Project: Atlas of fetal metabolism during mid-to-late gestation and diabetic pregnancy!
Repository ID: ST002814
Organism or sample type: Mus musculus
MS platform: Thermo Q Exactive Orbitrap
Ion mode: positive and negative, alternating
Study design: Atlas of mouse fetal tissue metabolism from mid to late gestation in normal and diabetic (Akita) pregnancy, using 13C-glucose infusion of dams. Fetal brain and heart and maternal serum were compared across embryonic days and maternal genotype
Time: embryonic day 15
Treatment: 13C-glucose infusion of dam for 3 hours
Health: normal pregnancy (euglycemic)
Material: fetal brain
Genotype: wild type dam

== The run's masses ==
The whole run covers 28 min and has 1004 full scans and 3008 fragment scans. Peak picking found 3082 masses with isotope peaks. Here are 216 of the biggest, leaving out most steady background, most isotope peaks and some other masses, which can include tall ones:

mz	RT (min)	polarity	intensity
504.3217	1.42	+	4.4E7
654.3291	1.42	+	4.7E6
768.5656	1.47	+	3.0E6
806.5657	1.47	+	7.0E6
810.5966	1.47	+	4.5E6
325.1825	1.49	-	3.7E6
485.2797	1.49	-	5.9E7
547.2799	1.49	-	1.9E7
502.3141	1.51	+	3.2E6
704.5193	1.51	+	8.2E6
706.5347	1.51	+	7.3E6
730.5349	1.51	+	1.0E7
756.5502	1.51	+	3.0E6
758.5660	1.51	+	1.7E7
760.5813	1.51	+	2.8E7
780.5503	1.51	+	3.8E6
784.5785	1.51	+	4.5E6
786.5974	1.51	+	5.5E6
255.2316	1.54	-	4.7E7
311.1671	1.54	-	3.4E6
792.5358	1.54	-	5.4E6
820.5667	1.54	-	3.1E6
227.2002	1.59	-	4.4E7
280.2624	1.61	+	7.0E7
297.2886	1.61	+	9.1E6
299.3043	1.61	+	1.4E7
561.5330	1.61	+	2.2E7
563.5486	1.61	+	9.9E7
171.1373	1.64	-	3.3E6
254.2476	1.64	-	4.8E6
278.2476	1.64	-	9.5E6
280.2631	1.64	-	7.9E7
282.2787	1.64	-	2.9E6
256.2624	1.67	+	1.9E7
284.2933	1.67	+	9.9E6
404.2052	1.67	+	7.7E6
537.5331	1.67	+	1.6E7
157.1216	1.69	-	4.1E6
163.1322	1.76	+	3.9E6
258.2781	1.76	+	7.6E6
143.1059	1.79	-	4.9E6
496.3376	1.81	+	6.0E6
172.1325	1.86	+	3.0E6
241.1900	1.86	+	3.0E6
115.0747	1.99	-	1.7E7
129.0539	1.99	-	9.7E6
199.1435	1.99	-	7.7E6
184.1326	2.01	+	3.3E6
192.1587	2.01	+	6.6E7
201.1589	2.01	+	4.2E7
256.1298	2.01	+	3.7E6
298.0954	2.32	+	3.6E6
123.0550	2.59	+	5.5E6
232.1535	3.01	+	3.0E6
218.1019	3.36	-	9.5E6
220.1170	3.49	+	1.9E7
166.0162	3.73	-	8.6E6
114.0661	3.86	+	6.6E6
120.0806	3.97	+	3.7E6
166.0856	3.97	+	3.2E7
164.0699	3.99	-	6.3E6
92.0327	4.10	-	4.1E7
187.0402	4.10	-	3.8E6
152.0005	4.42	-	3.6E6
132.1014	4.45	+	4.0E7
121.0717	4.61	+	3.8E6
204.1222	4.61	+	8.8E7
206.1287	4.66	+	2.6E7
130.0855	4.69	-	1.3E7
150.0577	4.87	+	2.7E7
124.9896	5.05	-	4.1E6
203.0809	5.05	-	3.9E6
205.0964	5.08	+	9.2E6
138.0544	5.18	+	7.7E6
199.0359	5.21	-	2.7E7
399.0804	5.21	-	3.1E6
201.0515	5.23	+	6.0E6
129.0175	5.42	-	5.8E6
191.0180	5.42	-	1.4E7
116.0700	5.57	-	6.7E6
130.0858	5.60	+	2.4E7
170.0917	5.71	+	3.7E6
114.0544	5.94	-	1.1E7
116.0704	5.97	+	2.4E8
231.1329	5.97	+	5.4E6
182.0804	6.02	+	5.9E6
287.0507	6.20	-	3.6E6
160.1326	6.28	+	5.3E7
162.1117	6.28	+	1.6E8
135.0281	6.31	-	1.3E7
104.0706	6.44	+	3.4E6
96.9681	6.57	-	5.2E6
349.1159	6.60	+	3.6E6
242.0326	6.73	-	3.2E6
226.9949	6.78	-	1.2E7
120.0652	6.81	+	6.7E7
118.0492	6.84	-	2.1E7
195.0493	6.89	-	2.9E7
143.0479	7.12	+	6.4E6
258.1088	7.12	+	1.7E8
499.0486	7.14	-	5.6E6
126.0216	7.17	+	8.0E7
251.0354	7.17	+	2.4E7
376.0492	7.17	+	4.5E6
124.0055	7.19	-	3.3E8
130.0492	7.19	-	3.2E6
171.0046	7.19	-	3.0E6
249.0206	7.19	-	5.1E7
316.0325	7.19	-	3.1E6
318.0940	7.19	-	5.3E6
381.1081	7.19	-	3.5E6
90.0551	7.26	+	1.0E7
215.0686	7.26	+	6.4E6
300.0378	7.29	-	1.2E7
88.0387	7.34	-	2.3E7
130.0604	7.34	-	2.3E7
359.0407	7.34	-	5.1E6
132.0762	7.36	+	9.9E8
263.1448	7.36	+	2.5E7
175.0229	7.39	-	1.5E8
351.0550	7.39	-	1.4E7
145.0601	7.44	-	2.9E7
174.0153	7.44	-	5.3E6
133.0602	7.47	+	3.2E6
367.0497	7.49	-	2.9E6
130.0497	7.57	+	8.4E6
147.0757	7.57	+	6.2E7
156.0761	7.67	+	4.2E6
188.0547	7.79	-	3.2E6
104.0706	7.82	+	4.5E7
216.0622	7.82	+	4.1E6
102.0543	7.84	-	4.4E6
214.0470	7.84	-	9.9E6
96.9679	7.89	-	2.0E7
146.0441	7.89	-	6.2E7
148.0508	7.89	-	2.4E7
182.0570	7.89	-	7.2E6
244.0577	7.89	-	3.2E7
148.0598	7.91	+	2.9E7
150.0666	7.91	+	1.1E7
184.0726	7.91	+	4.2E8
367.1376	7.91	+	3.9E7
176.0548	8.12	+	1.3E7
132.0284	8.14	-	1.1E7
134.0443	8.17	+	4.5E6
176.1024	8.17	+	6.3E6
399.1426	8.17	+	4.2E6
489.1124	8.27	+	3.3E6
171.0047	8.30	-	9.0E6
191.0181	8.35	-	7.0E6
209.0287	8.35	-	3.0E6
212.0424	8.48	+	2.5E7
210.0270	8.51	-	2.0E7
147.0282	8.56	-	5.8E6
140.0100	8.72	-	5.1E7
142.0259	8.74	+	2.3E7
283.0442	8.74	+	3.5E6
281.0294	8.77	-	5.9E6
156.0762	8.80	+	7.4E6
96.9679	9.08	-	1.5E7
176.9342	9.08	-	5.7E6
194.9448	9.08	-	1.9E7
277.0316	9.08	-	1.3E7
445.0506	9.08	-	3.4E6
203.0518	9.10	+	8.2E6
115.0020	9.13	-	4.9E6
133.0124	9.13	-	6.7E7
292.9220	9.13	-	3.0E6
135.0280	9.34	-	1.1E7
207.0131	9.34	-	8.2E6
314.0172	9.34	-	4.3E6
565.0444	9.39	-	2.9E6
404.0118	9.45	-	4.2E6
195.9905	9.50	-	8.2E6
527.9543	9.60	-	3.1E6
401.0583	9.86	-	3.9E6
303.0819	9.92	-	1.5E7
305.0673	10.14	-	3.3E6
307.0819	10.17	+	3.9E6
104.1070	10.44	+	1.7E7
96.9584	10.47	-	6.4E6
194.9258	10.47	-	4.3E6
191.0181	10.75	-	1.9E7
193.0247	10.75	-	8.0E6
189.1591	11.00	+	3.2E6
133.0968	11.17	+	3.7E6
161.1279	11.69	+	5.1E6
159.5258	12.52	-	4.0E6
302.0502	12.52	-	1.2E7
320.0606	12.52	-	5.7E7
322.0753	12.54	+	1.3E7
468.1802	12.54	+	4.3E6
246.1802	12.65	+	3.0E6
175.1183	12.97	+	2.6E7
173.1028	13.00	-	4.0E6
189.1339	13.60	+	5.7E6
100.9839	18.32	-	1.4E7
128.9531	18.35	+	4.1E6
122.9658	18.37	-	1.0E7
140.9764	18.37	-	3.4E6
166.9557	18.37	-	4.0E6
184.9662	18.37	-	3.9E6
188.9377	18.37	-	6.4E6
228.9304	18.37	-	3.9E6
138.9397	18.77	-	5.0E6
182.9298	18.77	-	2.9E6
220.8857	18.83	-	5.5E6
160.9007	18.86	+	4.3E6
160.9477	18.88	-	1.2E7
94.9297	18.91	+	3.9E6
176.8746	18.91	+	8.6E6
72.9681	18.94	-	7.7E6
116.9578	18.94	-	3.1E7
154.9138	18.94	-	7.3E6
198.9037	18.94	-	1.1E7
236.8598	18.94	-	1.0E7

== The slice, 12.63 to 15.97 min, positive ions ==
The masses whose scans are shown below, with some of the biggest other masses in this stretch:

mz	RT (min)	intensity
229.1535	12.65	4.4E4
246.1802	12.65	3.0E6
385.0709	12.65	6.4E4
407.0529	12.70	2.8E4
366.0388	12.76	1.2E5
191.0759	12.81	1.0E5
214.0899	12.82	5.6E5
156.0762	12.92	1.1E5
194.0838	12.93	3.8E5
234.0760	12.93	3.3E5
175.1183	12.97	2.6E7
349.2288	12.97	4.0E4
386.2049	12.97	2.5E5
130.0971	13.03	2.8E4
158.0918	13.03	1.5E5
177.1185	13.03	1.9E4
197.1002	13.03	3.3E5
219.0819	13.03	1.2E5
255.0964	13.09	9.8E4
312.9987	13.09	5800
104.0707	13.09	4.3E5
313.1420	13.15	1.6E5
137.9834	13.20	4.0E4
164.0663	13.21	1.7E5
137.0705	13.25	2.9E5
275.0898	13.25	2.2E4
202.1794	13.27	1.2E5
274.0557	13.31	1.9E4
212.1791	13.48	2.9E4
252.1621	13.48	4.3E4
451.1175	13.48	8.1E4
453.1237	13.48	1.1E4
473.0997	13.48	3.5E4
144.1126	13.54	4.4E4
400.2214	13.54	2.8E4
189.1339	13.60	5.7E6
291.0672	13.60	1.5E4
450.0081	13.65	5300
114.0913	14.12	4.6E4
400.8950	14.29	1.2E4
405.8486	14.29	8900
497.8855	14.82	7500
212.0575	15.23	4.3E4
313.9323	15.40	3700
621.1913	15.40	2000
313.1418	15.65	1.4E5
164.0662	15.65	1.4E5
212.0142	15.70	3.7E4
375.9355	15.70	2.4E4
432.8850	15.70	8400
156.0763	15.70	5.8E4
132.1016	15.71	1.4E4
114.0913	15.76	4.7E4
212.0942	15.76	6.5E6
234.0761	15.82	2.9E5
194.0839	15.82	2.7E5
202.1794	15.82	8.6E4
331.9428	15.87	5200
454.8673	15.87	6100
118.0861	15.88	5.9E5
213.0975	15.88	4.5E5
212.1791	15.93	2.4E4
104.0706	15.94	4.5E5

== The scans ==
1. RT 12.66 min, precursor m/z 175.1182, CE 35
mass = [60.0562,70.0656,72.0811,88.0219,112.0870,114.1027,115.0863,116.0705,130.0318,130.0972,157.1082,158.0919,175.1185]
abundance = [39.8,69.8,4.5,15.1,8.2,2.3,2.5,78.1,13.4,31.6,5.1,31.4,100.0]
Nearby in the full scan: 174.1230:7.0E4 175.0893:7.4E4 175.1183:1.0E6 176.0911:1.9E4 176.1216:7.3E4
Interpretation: Level 2: Arginine | C6H14N4O2 | [M+H]+ | C(CCC(N)C(=O)O)NC(=N)N.
Peak assignments:
  70.0656 C4H8N+
  72.0811 C4H10N+
  112.0870 C5H10N3+ (CH5NO2 lost)
  114.1027 C5H12N3+ (CH3NO2 lost)
  115.0863 C5H11N2O+ (CH4N2O lost)
  116.0705 C5H10NO2+ (CH5N3 lost)
  130.0972 C5H12N3O+ (CH3NO lost)
  157.1082 C6H13N4O+ (H2O lost)
  158.0919 C6H12N3O2+ (NH3 lost)
  175.1185 C6H15N4O2+ precursor

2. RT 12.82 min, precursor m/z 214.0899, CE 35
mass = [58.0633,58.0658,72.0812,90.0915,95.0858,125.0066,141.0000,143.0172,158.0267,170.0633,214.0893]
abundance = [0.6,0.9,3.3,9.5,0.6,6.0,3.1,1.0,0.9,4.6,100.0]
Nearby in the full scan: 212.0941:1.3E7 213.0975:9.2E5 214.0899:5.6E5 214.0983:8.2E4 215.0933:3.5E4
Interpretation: Best ion formula, uncertain: C7H18NO4S+. What was isolated is the M+2 isotope of that ion.

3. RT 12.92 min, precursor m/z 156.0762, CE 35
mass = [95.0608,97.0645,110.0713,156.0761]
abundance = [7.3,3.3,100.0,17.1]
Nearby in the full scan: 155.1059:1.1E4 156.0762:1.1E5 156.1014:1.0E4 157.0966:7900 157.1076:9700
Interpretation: Ion C6H10N3O2+, likely [M+H]+ of C6H9N3O2; structure open. Estimated probability 0.81.
Peak assignments:
  95.0608 C5H7N2+ (CH3NO2 lost)
  110.0713 C5H8N3+ (CH2O2 lost)
  156.0761 C6H10N3O2+ precursor
Structure candidates for C6H9N3O2 [M+H]+, most likely first:
  histidine, NC(Cc1c[nH]cn1)C(=O)O (35%)
  3-(1-Pyrazolyl)-alanine, NC(Cn1cccn1)C(=O)O (4%)
  Cc1ncc(N)n1CC(=O)O (in silico) (3%)
  something else (58%)

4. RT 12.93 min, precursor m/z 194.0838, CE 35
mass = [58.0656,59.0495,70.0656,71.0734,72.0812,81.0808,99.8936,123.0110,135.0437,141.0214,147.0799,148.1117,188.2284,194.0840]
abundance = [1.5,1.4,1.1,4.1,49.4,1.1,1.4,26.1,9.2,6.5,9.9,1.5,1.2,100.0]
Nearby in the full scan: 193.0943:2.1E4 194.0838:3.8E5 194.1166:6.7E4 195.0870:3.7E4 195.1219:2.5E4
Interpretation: Best ion formula, uncertain: C7H16NO3S+. Estimated probability 0.77.
Peak assignments:
  72.0812 C4H10N+
  123.0110 C3H7O3S+ (C4H9N lost)
  194.0840 C7H16NO3S+ precursor

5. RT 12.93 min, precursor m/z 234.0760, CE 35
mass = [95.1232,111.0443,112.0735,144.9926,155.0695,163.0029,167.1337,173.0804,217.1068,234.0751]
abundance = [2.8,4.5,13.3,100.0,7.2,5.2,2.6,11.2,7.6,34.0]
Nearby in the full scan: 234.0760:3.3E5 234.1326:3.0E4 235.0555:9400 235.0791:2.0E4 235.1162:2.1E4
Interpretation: Tentatively C[N+](C)(CCO)CCCS(=O)(=O)[O-] (C7H17NO4S, [M+Na]+). Estimated probability 0.59.
Peak assignments:
  111.0443 C6H7O2+
  112.0735 C4H11NNaO+
  144.9926 C3H6NaO3S+ (C4H11NO lost)
  163.0029 C3H8NaO4S+ (C4H9N lost)
  234.0751 C7H17NNaO4S+ precursor
Structure candidates for C7H17NO4S [M+Na]+, most likely first:
  C[N+](C)(CCO)CCCS(=O)(=O)[O-] (59%)
  something else (41%)

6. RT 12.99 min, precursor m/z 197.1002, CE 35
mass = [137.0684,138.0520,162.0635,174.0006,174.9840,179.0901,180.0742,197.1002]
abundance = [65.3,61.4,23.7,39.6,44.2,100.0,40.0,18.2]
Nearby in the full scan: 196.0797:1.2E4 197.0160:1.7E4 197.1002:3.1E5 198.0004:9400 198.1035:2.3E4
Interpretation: This mass peaks at the same time as that of scan 1, and together they fit one molecule, C6H14N4O2, as [M+H]+ there and [M+Na]+ here. [M+Na]+ of Arginine (C6H14N4O2); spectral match. N=C(N)NCCCC(N)C(=O)O.
Peak assignments:
  137.0684 C5H10N2NaO+ (CH4N2O lost)
  138.0520 C5H9NNaO2+ (CH5N3 lost)
  179.0901 C6H12N4NaO+ (H2O lost)
  180.0742 C6H11N3NaO2+ (NH3 lost)
  197.1002 C6H14N4NaO2+ precursor

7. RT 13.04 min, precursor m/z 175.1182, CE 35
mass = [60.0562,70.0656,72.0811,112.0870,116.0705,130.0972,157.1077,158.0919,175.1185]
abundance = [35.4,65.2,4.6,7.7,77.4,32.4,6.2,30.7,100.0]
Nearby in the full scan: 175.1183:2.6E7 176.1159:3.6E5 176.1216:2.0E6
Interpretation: [M+H]+ of Arginine (C6H14N4O2); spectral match. N=C(N)NCCCC(N)C(=O)O.
Peak assignments:
  70.0656 C4H8N+
  72.0811 C4H10N+
  112.0870 C5H10N3+ (CH5NO2 lost)
  116.0705 C5H10NO2+ (CH5N3 lost)
  130.0972 C5H12N3O+ (CH3NO lost)
  157.1077 C6H13N4O+ (H2O lost)
  158.0919 C6H12N3O2+ (NH3 lost)
  175.1185 C6H15N4O2+ precursor

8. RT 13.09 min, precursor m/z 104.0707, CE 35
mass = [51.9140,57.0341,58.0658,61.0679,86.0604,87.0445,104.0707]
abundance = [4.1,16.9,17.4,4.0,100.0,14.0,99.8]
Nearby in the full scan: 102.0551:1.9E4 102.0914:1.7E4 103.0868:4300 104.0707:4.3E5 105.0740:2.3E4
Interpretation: Tentatively 3-aminoisobutanoic acid, CC(CN)C(=O)O (C4H9NO2, [M+H]+). Estimated probability 0.62.
Peak assignments:
  57.0341 C3H5O+ (CH5NO lost)
  58.0658 C3H8N+ (CH2O2 lost)
  86.0604 C4H8NO+ (H2O lost)
  87.0445 C4H7O2+ (NH3 lost)
  104.0707 C4H10NO2+ precursor
Structure candidates for C4H9NO2 [M+H]+, most likely first:
  3-aminoisobutanoic acid, CC(CN)C(=O)O (62%)
  something else (38%)

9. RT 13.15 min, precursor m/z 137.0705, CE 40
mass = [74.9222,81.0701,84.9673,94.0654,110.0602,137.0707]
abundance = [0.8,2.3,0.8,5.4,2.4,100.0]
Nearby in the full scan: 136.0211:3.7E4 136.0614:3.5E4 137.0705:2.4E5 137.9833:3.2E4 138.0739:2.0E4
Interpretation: Composition C7H9N2O+; not identified further. Estimated probability 0.97.
Peak assignments:
  81.0701 C6H9+ (CN2O lost)
  94.0654 C6H8N+ (HNCO lost)
  110.0602 C6H8NO+ (HCN lost)
  137.0707 C7H9N2O+ precursor

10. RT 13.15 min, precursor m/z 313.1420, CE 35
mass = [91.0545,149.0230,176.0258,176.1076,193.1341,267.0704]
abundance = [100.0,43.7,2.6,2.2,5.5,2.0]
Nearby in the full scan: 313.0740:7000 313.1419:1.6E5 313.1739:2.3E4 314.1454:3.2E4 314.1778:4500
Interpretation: Likely Benzyl butyl phthalate, CCCCOC(=O)c1ccccc1C(=O)OCc1ccccc1 or a close isomer (C19H20O4, [M+H]+). Estimated probability 0.86.
Peak assignments:
  91.0545 C7H7+
  149.0230 C8H5O3+

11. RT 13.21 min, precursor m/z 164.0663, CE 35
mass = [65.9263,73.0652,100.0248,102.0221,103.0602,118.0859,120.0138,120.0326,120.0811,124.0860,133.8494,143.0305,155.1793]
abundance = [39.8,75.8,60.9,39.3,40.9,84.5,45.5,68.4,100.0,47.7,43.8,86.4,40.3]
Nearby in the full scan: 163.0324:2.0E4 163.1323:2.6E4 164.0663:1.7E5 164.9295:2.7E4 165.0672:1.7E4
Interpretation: Reads as magnesium adduct ion (MgC6H10N3O+). This scan alone may not settle the call. Estimated probability 0.88.

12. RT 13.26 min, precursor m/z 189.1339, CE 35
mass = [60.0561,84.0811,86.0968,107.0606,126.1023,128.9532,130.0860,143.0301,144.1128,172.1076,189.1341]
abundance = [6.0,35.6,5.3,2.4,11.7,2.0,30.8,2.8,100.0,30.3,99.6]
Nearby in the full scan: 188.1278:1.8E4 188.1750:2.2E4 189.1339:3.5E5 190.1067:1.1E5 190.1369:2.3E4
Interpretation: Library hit: Homoarginine; C7H16N4O2; [M+H]+; NC(N)=NCCCCC(N)C(=O)O.
Peak assignments:
  84.0811 C5H10N+
  86.0968 C5H12N+
  126.1023 C6H12N3+ (CH5NO2 lost)
  130.0860 C6H12NO2+ (CH5N3 lost)
  144.1128 C6H14N3O+ (CH3NO lost)
  172.1076 C7H14N3O2+ (NH3 lost)
  189.1341 C7H17N4O2+ precursor

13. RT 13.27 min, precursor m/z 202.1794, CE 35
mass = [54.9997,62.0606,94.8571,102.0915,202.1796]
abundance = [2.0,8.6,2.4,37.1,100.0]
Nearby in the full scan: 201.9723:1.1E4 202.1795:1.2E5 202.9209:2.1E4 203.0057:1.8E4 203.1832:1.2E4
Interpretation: Likely 4-Hydroxy-1-(2-hydroxyethyl)-2,2,6,6-tetramethylpiperidine, CC1(C)CC(O)CC(C)(C)N1CCO (C11H23NO2, [M+H]+). Estimated probability 0.77.
Peak assignments:
  62.0606 C2H8NO+
  102.0915 C5H12NO+
  202.1796 C11H24NO2+ precursor
Structure candidates for C11H23NO2 [M+H]+, most likely first:
  4-Hydroxy-1-(2-hydroxyethyl)-2,2,6,6-tetramethylpiperidine, CC1(C)CC(O)CC(C)(C)N1CCO (77%)
  something else (23%)

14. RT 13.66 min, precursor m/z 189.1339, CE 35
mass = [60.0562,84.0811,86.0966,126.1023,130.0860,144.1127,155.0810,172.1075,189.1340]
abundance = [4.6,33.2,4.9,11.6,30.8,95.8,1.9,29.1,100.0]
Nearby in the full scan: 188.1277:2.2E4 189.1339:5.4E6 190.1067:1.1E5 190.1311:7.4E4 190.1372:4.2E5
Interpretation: Putatively Homoarginine (C7H16N4O2, [M+H]+): NC(N)=NCCCCC(N)C(=O)O.
Peak assignments:
  84.0811 C5H10N+
  86.0966 C5H12N+
  126.1023 C6H12N3+ (CH5NO2 lost)
  130.0860 C6H12NO2+ (CH5N3 lost)
  144.1127 C6H14N3O+ (CH3NO lost)
  172.1075 C7H14N3O2+ (NH3 lost)
  189.1340 C7H17N4O2+ precursor

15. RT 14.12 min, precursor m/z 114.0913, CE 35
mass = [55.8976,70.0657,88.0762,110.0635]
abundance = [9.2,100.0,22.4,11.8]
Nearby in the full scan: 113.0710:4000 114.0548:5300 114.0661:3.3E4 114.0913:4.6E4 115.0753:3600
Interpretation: Composition C6H12NO+; not identified further. Estimated probability 0.92.
Peak assignments:
  70.0657 C4H8N+ (C2H4O lost)
  88.0762 C4H10NO+ (C2H2 lost)
Structure candidates for C6H11NO [M+H]+, most likely first:
  2,4,5-trimethyl-2,5-dihydro-1,3-oxazole, CC1=NC(C)OC1C (26%)
  something else (74%)

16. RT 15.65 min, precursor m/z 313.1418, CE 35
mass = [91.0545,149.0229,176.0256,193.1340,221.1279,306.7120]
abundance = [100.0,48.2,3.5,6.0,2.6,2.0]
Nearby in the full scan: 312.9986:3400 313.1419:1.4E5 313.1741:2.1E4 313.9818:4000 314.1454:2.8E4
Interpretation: Likely Benzyl butyl phthalate, CCCCOC(=O)c1ccccc1C(=O)OCc1ccccc1 or a close isomer (C19H20O4, [M+H]+). Estimated probability 0.86.
Peak assignments:
  91.0545 C7H7+
  149.0229 C8H5O3+

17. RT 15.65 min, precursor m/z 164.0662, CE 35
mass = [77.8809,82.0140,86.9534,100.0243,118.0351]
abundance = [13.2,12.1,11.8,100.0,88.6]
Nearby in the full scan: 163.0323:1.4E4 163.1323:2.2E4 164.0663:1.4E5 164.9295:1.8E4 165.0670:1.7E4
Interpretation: Reads as magnesium adduct ion (MgC6H10N3O+). Estimated probability 0.90.

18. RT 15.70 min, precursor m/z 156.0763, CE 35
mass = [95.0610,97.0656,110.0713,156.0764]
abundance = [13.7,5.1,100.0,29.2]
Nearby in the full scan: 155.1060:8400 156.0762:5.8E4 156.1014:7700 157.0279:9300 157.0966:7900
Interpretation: Ion C6H10N3O2+, likely [M+H]+ of C6H9N3O2; structure open. Estimated probability 0.77.
Peak assignments:
  95.0610 C5H7N2+ (CH3NO2 lost)
  110.0713 C5H8N3+ (CH2O2 lost)
  156.0764 C6H10N3O2+ precursor
Structure candidates for C6H9N3O2 [M+H]+, most likely first:
  histidine, NC(Cc1c[nH]cn1)C(=O)O (33%)
  3-Imidazolyl-alanine, NC(Cc1ncc[nH]1)C(=O)O (7%)
  Cc1ncc(N)n1CC(=O)O (in silico) (3%)
  something else (57%)

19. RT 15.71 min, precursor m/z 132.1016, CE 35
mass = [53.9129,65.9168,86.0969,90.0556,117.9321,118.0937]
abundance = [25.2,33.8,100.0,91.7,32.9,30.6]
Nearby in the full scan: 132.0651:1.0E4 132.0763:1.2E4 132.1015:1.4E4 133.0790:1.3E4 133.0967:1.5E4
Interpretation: Ion C6H14NO2+, likely [M+H]+ of C6H13NO2; structure open. Estimated probability 0.85. The spectrum may be mixed.
Peak assignments:
  86.0969 C5H12N+ (CH2O2 lost)
  90.0556 C3H8NO2+ (C3H6 lost)
Structure candidates for C6H13NO2 [M+H]+, most likely first:
  2-[methyl(propan-2-yl)amino]acetic acid, CC(C)N(C)CC(=O)O (11%)
  2-(propan-2-ylamino)propanoic acid, CC(C)NC(C)C(=O)O (6%)
  Isoleucine, CCC(C)C(N)C(=O)O (5%)
  something else (78%)

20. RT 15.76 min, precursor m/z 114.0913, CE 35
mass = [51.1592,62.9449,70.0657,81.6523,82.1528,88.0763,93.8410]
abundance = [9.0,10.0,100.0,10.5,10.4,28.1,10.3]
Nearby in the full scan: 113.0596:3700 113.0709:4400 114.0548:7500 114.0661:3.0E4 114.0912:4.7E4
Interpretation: Ion C6H12NO+, likely [M+H]+ of C6H11NO; structure open. Estimated probability 0.72.
Peak assignments:
  70.0657 C4H8N+ (C2H4O lost)
  88.0763 C4H10NO+ (C2H2 lost)
Structure candidates for C6H11NO [M+H]+, most likely first:
  2,4,5-trimethyl-2,5-dihydro-1,3-oxazole, CC1=NC(C)OC1C (26%)
  something else (74%)

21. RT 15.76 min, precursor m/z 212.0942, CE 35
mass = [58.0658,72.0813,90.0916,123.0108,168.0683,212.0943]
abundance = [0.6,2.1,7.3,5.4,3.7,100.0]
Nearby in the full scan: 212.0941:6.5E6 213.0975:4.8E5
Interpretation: Composition C7H18NO4S+; not identified further. Estimated probability 1.00.
Peak assignments:
  58.0658 C3H8N+
  72.0813 C4H10N+
  90.0916 C4H12NO+
  123.0108 C3H7O3S+ (C4H11NO lost)
  168.0683 C5H14NO3S+ (C2H4O lost)
  212.0943 C7H18NO4S+ precursor

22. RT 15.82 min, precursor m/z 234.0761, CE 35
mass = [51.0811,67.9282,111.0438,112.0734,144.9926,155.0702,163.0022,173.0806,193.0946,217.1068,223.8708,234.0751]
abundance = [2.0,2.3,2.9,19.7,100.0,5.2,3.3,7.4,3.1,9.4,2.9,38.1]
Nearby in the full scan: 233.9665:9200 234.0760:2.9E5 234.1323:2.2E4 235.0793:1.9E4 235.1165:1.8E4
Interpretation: Tentatively C[N+](C)(CCO)CCCS(=O)(=O)[O-] (C7H17NO4S, [M+Na]+). Estimated probability 0.59.
Peak assignments:
  112.0734 C4H11NNaO+
  144.9926 C3H6NaO3S+ (C4H11NO lost)
  234.0751 C7H17NNaO4S+ precursor
Structure candidates for C7H17NO4S [M+Na]+, most likely first:
  C[N+](C)(CCO)CCCS(=O)(=O)[O-] (59%)
  something else (41%)

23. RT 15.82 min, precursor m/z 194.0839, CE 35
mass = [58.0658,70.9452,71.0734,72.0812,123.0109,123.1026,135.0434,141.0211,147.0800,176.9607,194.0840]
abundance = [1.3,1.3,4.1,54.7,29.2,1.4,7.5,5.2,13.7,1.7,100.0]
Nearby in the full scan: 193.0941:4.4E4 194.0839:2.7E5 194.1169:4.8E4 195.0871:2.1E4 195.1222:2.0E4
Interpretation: Best ion formula, uncertain: C7H16NO3S+. Estimated probability 0.77.
Peak assignments:
  72.0812 C4H10N+
  123.0109 C3H7O3S+ (C4H9N lost)
  194.0840 C7H16NO3S+ precursor

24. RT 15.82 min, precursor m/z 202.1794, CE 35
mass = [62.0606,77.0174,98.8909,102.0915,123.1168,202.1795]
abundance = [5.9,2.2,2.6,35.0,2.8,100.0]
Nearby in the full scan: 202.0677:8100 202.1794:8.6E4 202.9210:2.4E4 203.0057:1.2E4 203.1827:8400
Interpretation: Tentatively 4-Hydroxy-1-(2-hydroxyethyl)-2,2,6,6-tetramethylpiperidine, CC1(C)CC(O)CC(C)(C)N1CCO (C11H23NO2, [M+H]+). Estimated probability 0.65.
Peak assignments:
  62.0606 C2H8NO+
  102.0915 C5H12NO+
  123.1168 C9H15+
  202.1795 C11H24NO2+ precursor
Structure candidates for C11H23NO2 [M+H]+, most likely first:
  4-Hydroxy-1-(2-hydroxyethyl)-2,2,6,6-tetramethylpiperidine, CC1(C)CC(O)CC(C)(C)N1CCO (65%)
  something else (35%)

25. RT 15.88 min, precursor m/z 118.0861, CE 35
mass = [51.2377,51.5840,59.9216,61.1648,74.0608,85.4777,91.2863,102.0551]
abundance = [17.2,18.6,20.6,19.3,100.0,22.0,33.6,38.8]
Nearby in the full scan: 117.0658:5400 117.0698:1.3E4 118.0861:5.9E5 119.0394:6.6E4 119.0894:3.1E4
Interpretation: Composition C5H12NO2+; not identified further. Estimated probability 0.99.
Peak assignments:
  74.0608 C3H8NO+ (C2H4O lost)
  102.0551 C4H8NO2+ (CH4 lost)

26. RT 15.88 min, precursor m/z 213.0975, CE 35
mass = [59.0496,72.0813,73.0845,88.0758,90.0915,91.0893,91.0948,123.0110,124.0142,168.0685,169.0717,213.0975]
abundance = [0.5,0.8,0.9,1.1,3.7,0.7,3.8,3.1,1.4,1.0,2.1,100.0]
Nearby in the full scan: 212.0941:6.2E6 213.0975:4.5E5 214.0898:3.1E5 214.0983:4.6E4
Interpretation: Composition C7H18NO4S+; not identified further. Estimated probability 0.98. Class: Organic sulfonic acids and derivatives. What was isolated is the M+1 isotope of that ion.

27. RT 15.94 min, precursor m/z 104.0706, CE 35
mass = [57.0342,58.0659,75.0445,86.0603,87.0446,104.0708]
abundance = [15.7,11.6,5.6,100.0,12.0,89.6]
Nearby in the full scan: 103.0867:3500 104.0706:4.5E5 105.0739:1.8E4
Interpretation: Tentatively 3-aminoisobutanoic acid, CC(CN)C(=O)O (C4H9NO2, [M+H]+). Estimated probability 0.62.
Peak assignments:
  57.0342 C3H5O+ (CH5NO lost)
  58.0659 C3H8N+ (CH2O2 lost)
  75.0445 C3H7O2+ (CH3N lost)
  86.0603 C4H8NO+ (H2O lost)
  87.0446 C4H7O2+ (NH3 lost)
  104.0708 C4H10NO2+ precursor
Structure candidates for C4H9NO2 [M+H]+, most likely first:
  3-aminoisobutanoic acid, CC(CN)C(=O)O (62%)
  something else (38%)

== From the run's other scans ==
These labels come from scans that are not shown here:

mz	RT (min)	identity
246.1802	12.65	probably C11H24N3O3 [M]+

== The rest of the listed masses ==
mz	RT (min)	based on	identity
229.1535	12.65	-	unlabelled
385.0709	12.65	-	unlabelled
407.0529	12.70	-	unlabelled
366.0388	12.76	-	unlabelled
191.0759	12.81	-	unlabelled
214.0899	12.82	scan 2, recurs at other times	perhaps an isotope peak of C7H18NO4S+ (perhaps background, or a peak's tail)
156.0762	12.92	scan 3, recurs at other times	probably C6H9N3O2 [M+H]+ (perhaps background, or a peak's tail)
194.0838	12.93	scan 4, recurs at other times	tentatively C7H16NO3S+ (perhaps background, or a peak's tail)
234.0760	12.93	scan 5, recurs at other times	tentatively C[N+](C)(CCO)CCCS(=O)(=O)[O-], C7H17NO4S [M+Na]+, usually a lab contaminant (perhaps background, or a peak's tail)
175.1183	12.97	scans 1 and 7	putatively Arginine, C6H14N4O2 [M+H]+
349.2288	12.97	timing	probably [2M+H]+ of the molecule that gives 175.1183 (putatively Arginine)
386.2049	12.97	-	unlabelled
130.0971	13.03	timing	probably an in-source fragment of the molecule that gives 175.1183 (putatively Arginine)
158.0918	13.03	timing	probably [M+H-NH3]+ of the molecule that gives 175.1183 (putatively Arginine)
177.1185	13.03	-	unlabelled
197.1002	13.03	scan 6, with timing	probably [M+Na]+ of the molecule that gives 175.1183 (putatively Arginine)
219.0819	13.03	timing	probably [M+2Na-H]+ of the molecule that gives 175.1183 (putatively Arginine)
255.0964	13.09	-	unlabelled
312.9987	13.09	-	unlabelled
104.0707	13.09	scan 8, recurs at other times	tentatively 3-aminoisobutanoic acid, C4H9NO2 [M+H]+ (perhaps background, or a peak's tail)
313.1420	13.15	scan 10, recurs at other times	likely Benzyl butyl phthalate or an isomer, C19H20O4 [M+H]+, usually a lab contaminant (perhaps background, or a peak's tail)
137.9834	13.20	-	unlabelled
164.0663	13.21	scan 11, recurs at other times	probably a magnesium adduct ion (perhaps background, or a peak's tail)
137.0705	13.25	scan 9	C7H9N2O+
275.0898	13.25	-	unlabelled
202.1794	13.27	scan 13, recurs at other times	likely 4-Hydroxy-1-(2-hydroxyethyl)-2,2,6,6-tetramethylpiperidine, C11H23NO2 [M+H]+, usually a lab contaminant (perhaps background, or a peak's tail)
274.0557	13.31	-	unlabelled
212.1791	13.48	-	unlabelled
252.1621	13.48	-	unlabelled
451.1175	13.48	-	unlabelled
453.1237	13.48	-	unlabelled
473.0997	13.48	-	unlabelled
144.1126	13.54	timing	probably an in-source fragment of the molecule that gives 189.1339 (putatively Homoarginine)
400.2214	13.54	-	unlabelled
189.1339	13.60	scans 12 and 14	putatively Homoarginine, C7H16N4O2 [M+H]+
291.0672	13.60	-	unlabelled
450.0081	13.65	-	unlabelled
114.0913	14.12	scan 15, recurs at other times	C6H12NO+ (perhaps background, or a peak's tail)
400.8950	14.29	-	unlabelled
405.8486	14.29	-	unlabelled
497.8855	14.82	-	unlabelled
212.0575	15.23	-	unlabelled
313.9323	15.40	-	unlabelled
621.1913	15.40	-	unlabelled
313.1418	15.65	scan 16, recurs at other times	likely Benzyl butyl phthalate or an isomer, C19H20O4 [M+H]+, usually a lab contaminant (perhaps background, or a peak's tail)
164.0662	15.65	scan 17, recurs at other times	probably a magnesium adduct ion (perhaps background, or a peak's tail)
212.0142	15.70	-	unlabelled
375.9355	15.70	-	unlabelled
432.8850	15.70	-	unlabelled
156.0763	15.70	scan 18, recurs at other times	probably C6H9N3O2 [M+H]+ (perhaps background, or a peak's tail)
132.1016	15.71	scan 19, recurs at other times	probably C6H13NO2 [M+H]+ (the spectrum may be mixed) (perhaps background, or a peak's tail)
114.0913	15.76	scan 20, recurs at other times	probably C6H11NO [M+H]+ (perhaps background, or a peak's tail)
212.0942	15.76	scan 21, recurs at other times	C7H18NO4S+ (perhaps background, or a peak's tail)
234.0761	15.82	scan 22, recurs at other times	tentatively C[N+](C)(CCO)CCCS(=O)(=O)[O-], C7H17NO4S [M+Na]+, usually a lab contaminant (perhaps background, or a peak's tail)
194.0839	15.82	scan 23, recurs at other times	tentatively C7H16NO3S+ (perhaps background, or a peak's tail)
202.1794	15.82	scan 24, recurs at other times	tentatively 4-Hydroxy-1-(2-hydroxyethyl)-2,2,6,6-tetramethylpiperidine, C11H23NO2 [M+H]+, usually a lab contaminant (perhaps background, or a peak's tail)
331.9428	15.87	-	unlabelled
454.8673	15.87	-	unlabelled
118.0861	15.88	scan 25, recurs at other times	C5H12NO2+ (perhaps background, or a peak's tail)
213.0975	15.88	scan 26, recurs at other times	perhaps an isotope peak of C7H18NO4S+ (perhaps background, or a peak's tail)
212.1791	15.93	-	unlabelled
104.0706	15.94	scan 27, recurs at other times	tentatively 3-aminoisobutanoic acid, C4H9NO2 [M+H]+ (perhaps background, or a peak's tail)

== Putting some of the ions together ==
- At 12.97 min, 6 masses probably come from one molecule, putatively Arginine (C6H14N4O2): 175.1183 [M+H]+, 197.1002 [M+Na]+, 219.0819 [M+2Na-H]+, 349.2288 [2M+H]+, 158.0918 [M+H-NH3]+ and 130.0971 fragment.
- At 13.60 min, 2 masses probably come from one molecule, putatively Homoarginine (C7H16N4O2): 189.1339 [M+H]+ and 144.1126 fragment.